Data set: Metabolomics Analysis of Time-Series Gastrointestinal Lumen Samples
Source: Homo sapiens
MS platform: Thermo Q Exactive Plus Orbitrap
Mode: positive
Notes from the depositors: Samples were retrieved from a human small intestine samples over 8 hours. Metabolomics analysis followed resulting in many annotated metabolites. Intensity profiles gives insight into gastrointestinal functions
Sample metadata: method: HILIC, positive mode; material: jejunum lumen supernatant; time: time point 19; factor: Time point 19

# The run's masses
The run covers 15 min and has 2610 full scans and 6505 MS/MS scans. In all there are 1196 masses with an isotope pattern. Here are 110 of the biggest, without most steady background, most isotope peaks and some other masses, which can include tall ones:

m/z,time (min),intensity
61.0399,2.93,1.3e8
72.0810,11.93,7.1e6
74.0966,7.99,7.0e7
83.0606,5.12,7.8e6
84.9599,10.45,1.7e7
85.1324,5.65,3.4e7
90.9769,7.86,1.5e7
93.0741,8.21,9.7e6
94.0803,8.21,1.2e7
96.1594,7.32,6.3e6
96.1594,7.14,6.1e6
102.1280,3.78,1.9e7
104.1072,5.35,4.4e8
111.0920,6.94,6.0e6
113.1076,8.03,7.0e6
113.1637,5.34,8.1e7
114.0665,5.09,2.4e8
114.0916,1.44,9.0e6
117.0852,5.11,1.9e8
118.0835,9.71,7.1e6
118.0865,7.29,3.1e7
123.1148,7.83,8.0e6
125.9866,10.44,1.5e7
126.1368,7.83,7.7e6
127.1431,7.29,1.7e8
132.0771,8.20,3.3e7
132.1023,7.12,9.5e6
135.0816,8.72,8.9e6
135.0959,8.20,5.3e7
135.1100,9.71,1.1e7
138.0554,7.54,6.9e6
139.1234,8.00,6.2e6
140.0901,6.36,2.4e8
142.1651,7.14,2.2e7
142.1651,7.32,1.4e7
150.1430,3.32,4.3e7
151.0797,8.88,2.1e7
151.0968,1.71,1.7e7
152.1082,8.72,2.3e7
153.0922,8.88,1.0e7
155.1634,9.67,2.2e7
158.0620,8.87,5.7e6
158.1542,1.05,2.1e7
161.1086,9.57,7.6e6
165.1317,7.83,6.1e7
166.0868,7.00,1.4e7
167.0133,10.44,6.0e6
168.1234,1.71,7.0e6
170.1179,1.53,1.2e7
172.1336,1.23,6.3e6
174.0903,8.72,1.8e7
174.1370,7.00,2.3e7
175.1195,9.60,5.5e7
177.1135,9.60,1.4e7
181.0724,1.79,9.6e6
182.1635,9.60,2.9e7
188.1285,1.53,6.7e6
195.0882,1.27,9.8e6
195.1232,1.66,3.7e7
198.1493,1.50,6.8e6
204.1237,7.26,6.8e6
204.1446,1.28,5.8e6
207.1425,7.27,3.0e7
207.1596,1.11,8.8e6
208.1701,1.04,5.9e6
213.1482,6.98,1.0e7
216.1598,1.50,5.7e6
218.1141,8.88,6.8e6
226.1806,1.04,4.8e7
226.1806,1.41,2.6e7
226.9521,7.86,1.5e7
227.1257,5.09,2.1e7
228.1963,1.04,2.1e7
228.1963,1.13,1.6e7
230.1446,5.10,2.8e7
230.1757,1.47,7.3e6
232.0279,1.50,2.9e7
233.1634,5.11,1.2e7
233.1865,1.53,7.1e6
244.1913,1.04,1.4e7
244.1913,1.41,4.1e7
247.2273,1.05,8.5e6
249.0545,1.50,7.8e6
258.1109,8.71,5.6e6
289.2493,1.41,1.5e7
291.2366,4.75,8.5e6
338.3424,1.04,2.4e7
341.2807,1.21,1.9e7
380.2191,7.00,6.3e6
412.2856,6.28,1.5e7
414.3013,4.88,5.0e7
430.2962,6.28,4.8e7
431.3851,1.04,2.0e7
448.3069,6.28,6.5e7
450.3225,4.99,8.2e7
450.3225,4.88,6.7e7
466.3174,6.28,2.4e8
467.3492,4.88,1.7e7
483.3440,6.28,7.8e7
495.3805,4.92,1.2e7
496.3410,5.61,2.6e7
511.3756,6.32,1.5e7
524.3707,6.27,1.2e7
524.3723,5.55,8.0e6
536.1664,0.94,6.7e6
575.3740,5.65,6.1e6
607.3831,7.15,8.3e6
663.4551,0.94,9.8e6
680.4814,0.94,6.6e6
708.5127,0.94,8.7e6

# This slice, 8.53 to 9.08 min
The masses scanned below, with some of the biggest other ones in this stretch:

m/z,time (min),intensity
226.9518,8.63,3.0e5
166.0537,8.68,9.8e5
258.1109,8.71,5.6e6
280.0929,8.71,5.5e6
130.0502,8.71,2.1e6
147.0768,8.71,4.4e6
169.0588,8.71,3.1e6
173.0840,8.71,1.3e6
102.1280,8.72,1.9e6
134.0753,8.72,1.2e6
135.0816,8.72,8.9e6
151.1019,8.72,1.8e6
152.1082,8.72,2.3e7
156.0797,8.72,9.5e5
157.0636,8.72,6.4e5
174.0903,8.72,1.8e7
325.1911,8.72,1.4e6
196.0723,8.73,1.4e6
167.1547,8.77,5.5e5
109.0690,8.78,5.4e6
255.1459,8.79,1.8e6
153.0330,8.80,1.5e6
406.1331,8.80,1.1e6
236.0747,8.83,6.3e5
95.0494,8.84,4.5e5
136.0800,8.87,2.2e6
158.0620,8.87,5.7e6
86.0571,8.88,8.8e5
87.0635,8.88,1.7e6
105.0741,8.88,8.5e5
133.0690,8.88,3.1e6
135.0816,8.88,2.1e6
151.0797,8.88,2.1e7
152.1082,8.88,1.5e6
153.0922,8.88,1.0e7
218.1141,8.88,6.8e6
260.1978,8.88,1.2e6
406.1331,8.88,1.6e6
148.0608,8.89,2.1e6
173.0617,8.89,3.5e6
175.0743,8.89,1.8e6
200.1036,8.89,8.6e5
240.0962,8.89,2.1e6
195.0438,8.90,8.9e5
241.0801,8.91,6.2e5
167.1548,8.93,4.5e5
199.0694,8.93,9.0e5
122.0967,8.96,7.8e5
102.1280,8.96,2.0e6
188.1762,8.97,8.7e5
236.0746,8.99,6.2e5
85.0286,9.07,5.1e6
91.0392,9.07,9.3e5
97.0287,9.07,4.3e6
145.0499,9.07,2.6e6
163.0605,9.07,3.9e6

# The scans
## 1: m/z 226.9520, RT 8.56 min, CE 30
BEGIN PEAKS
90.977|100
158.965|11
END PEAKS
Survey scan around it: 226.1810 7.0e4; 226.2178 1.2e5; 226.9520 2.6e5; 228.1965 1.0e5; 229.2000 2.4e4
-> Reads as salt cluster ion.

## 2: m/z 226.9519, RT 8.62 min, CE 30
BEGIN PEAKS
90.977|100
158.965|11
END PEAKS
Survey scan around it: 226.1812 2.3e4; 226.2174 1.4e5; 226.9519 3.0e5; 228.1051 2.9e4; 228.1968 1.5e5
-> Reads as salt cluster ion.

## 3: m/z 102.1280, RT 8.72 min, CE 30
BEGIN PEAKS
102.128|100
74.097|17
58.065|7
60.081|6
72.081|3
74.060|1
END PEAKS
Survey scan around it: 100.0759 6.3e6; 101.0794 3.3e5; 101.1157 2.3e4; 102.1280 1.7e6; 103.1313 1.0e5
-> Composition C6H16N+; not identified further.
Annotated peaks:
- 58.065 = C3H8N+
- 60.081 = C3H10N+
- 72.081 = C4H10N+
- 74.097 = C4H12N+
- 102.128 = precursor

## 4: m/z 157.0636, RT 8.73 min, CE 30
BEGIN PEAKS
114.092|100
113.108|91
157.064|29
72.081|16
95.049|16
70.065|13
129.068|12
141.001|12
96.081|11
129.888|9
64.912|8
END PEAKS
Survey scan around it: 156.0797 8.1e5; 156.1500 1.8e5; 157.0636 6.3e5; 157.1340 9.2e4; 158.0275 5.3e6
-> Precursor loses CO to 129.068. Low-mass fragments fit 95.049 C6H7O+.

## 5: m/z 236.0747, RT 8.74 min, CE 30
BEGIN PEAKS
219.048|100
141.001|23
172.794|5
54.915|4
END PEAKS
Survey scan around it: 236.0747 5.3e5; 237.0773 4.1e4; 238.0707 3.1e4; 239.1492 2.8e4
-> Composition C12H14NO2S+; not identified further.
Annotated peaks:
- 141.001 = C6H5O2S+
- 219.048 = C12H11O2S+

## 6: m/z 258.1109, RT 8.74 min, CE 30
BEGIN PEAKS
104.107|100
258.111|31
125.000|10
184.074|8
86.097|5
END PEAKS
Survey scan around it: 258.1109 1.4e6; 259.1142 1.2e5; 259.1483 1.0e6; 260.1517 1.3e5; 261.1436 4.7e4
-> [M]+, C8H21NO6P, C[N+](C)(C)CCOP(=O)(O)OCC(O)CO, Glycero-3-phosphocholine [level 2].
Annotated peaks:
- 86.097 = C5H12N+
- 104.107 = C5H14NO+
- 125.000 = C2H6O4P+
- 184.074 = C5H15NO4P+
- 258.111 = precursor

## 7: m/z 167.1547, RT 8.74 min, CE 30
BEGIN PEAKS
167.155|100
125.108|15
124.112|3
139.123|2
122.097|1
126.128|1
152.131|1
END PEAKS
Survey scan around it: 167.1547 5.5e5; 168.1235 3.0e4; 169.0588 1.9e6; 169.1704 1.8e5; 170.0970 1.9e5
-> Composition C10H19N2+; not identified further.
Annotated peaks:
- 122.097 = C8H12N+
- 124.112 = C8H14N+
- 125.108 = C7H13N2+
- 126.128 = C8H16N+
- 139.123 = C8H15N2+
- 167.155 = precursor

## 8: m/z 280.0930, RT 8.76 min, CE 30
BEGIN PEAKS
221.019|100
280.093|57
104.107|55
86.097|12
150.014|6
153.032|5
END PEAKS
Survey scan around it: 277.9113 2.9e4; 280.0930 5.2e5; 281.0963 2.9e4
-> Glycero-3-phosphocholine, C[N+](C)(C)CCOP(=O)([O-])OCC(O)CO; C8H20NO6P, [M+Na]+. No standard was run. Likely class: Glycerophospholipids.
Ranked candidates for C8H20NO6P [M+Na]+:
- Glycero-3-phosphocholine, C[N+](C)(C)CCOP(=O)([O-])OCC(O)CO 0.98
- none of these 0.02
Annotated peaks:
- 86.097 = C5H12N+
- 104.107 = C5H14NO+ choline
- 153.032 = C4H10O4P+
- 221.019 = C5H11NaO6P+ (*CCOP(=O)([O-])OCC(O)CO)
- 280.093 = precursor

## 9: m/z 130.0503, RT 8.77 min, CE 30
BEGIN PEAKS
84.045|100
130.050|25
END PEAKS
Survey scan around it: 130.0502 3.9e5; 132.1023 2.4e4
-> Composition C5H8NO3+; not identified further. Possibly formed in the source.
Annotated peaks:
- 84.045 = C4H6NO+
- 130.050 = precursor

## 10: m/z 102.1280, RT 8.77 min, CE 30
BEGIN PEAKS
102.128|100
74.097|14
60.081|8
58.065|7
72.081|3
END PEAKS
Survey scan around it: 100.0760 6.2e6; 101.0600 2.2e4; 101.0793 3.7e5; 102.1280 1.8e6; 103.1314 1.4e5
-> Composition C6H16N+; not identified further.
Annotated peaks:
- 58.065 = C3H8N+
- 60.081 = C3H10N+
- 72.081 = C4H10N+
- 74.097 = C4H12N+
- 102.128 = precursor

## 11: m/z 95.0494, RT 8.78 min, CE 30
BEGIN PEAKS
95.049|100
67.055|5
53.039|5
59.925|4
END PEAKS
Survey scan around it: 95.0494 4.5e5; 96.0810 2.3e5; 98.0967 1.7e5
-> Composition C6H7O+; not identified further.
Ranked candidates:
- 2-ethynylbut-3-enal, C#CC(C=C)C=O as [M+H]+ 0.35
- 3-methylpenta-1,2,4-trien-1-one, C=CC(C)=C=C=O as [M+H]+ 0.08
- 5-Methylfurfuryl alcohol, Cc1ccc(CO)o1 as [M+H-H2O]+ 0.05
- 2-propa-1,2-dienylcyclopropan-1-one, C=C=CC1CC1=O as [M+H]+ 0.05
- none of these 0.47
Annotated peaks:
- 53.039 = C4H5+
- 67.055 = C5H7+
- 95.049 = precursor

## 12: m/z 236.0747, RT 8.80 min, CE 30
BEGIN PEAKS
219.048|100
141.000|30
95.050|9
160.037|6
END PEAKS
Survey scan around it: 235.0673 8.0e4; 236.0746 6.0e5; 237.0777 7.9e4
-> Diphenylsulfone, O=S(=O)(c1ccccc1)c1ccccc1; C12H10O2S, [M+NH4]+. No standard was run.
Ranked candidates for C12H10O2S [M+NH4]+:
- Diphenylsulfone, O=S(=O)(c1ccccc1)c1ccccc1 0.95
- none of these 0.05
Annotated peaks:
- 95.050 = C6H7O+
- 141.000 = C6H5O2S+ (*S(=O)(=O)c1ccccc1)
- 219.048 = C12H11O2S+

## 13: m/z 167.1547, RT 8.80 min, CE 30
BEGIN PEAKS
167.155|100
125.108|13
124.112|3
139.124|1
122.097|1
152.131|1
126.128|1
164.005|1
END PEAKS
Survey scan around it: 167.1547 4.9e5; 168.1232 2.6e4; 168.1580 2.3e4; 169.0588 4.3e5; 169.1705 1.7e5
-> Composition C10H19N2+; not identified further.
Annotated peaks:
- 122.097 = C8H12N+
- 124.112 = C8H14N+
- 125.108 = C7H13N2+
- 126.128 = C8H16N+
- 139.124 = C8H15N2+
- 167.155 = precursor

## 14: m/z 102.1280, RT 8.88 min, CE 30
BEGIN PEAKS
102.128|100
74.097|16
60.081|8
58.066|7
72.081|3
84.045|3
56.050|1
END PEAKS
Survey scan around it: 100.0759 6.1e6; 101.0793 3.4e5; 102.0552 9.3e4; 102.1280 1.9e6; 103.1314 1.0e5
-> Composition C6H16N+; not identified further.
Annotated peaks:
- 58.066 = C3H8N+
- 60.081 = C3H10N+
- 72.081 = C4H10N+
- 74.097 = C4H12N+
- 102.128 = precursor

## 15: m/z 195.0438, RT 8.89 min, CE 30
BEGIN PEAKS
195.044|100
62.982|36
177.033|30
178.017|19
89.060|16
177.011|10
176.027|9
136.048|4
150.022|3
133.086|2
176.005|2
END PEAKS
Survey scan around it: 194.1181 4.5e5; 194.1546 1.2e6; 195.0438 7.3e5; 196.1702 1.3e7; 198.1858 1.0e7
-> Precursor loses NH3 to 178.017, H2O to 177.033. Low-mass fragments fit 89.060 C4H9O2+.

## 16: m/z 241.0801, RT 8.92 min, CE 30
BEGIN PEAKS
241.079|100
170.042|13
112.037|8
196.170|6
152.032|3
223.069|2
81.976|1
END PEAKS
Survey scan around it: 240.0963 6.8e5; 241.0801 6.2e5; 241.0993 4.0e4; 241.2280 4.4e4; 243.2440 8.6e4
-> Likely formula C8H14N2O5 ([M+Na]+, ion C8H14N2NaO5+).
Ranked candidates for C8H14N2O5 [M+Na]+:
- Alanine glutamate, CC(N)C(=O)NC(CCC(=O)O)C(=O)O 0.25
- r-glutamyl alanine, CC(NC(=O)C(N)CCC(=O)O)C(=O)O 0.24
- CC(NC(=O)CCC(N)C(=O)O)C(=O)O 0.05
- none of these 0.46
Annotated peaks:
- 112.037 = C3H7NNaO2+
- 152.032 = C5H7NNaO3+
- 170.042 = C5H9NNaO4+
- 223.069 = C8H12N2NaO4+
- 241.079 = precursor

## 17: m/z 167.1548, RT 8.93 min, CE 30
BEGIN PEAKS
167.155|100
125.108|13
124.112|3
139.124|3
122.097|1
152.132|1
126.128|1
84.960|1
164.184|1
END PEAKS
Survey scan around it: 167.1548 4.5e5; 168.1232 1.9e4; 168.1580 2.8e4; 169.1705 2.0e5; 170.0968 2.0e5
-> Composition C10H19N2+; not identified further.
Annotated peaks:
- 122.097 = C8H12N+
- 124.112 = C8H14N+
- 125.108 = C7H13N2+
- 126.128 = C8H16N+
- 139.124 = C8H15N2+
- 167.155 = precursor

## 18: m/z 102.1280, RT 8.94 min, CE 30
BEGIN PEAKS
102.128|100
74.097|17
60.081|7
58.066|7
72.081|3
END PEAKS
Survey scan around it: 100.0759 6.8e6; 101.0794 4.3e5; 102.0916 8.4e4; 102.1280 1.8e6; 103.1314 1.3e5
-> Composition C6H16N+; not identified further.
Annotated peaks:
- 58.066 = C3H8N+
- 60.081 = C3H10N+
- 72.081 = C4H10N+
- 74.097 = C4H12N+
- 102.128 = precursor

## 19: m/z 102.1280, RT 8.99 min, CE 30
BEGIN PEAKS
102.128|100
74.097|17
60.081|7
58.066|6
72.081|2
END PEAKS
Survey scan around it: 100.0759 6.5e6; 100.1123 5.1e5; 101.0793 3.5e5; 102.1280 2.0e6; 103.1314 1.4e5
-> Composition C6H16N+; not identified further.
Annotated peaks:
- 58.066 = C3H8N+
- 60.081 = C3H10N+
- 72.081 = C4H10N+
- 74.097 = C4H12N+
- 102.128 = precursor

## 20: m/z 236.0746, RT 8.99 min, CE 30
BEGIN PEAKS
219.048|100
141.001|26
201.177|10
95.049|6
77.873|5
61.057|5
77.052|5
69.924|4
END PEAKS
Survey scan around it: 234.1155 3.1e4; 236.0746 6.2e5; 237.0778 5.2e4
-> Diphenylsulfone, O=S(=O)(c1ccccc1)c1ccccc1; C12H10O2S, [M+NH4]+. No standard was run.
Ranked candidates for C12H10O2S [M+NH4]+:
- Diphenylsulfone, O=S(=O)(c1ccccc1)c1ccccc1 0.94
- none of these 0.06
Annotated peaks:
- 95.049 = C6H7O+
- 141.001 = C6H5O2S+ (*S(=O)(=O)c1ccccc1)
- 219.048 = C12H11O2S+

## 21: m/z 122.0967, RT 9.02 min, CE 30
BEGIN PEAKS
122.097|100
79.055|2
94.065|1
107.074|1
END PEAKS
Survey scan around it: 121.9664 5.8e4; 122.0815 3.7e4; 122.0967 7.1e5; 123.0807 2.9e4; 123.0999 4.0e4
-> Likely formula C8H11N ([M+H]+, ion C8H12N+).
Ranked candidates for C8H11N [M+H]+:
- 5-Ethyl-2-methylpyridine, CCc1ccc(C)nc1 0.37
- 2,4,6-Trimethylpyridine, Cc1cc(C)nc(C)c1 0.09
- 2,6-Xylidine, Cc1cccc(C)c1N 0.04
- none of these 0.50
Annotated peaks:
- 79.055 = C6H7+
- 94.065 = C6H8N+
- 107.074 = C7H9N+•
- 122.097 = precursor

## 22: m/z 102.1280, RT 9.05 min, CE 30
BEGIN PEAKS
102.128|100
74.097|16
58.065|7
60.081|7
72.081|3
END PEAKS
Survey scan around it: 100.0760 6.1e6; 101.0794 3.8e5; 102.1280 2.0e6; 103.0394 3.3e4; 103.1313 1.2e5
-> Composition C6H16N+; not identified further. Likely class: Organonitrogen compounds.
Annotated peaks:
- 58.065 = C3H8N+
- 60.081 = C3H10N+
- 72.081 = C4H10N+
- 74.097 = C4H12N+
- 102.128 = precursor

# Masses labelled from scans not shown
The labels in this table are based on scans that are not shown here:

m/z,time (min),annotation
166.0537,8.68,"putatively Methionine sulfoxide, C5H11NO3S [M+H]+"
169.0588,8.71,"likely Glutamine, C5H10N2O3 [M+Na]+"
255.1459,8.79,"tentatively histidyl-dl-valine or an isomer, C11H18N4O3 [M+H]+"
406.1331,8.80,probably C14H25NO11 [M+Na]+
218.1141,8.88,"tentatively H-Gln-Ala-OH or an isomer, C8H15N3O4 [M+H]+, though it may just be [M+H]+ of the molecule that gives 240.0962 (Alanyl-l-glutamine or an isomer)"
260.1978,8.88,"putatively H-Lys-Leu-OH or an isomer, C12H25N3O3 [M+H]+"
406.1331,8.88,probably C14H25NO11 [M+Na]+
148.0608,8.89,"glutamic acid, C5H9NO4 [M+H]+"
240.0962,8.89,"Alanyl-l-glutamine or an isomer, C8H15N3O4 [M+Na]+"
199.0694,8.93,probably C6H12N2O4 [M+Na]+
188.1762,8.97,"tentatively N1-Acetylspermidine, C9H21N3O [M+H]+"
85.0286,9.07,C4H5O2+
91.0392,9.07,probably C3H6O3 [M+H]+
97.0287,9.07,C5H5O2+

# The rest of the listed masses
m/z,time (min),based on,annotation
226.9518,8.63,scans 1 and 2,probably a salt cluster ion
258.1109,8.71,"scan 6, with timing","putatively Glycero-3-phosphocholine, C8H21NO6P [M]+, though it may just be [M+H]+ of the molecule that gives 280.0929 (Glycero-3-phosphocholine)"
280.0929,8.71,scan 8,"Glycero-3-phosphocholine, C8H20NO6P [M+Na]+"
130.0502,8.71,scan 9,C5H8NO3+
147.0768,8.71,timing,probably [M+H]+ of the molecule that gives 169.0588 (likely Glutamine)
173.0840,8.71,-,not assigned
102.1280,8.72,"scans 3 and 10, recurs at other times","C6H16N+ (perhaps background, or a peak's tail)"
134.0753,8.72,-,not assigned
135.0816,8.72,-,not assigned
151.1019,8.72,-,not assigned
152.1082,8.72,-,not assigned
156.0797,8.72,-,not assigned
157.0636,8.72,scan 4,not assigned
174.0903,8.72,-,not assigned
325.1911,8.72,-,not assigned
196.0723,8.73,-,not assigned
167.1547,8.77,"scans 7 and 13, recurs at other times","C10H19N2+ (perhaps background, or a peak's tail)"
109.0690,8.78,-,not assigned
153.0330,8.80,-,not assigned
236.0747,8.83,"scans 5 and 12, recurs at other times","Diphenylsulfone, C12H10O2S [M+NH4]+, usually a lab contaminant (perhaps background, or a peak's tail)"
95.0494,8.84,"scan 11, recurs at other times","C6H7O+ (perhaps background, or a peak's tail)"
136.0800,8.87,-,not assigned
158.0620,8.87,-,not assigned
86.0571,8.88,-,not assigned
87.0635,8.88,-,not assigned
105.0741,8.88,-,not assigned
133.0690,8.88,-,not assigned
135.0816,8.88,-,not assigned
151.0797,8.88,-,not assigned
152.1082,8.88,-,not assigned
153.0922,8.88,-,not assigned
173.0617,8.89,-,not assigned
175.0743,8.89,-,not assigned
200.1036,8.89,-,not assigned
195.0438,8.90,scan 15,not assigned
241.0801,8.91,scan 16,probably C8H14N2O5 [M+Na]+
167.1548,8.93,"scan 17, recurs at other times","C10H19N2+ (perhaps background, or a peak's tail)"
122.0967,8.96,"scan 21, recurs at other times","probably C8H11N [M+H]+ (perhaps background, or a peak's tail)"
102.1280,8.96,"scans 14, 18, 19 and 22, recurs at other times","C6H16N+ (perhaps background, or a peak's tail)"
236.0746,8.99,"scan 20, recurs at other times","Diphenylsulfone, C12H10O2S [M+NH4]+, usually a lab contaminant (perhaps background, or a peak's tail)"
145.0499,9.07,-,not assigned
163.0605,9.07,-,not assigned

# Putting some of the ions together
- At 8.71 min, 2 masses probably come from one molecule, likely Glutamine (C5H10N2O3): 169.0588 [M+Na]+ and 147.0768 [M+H]+.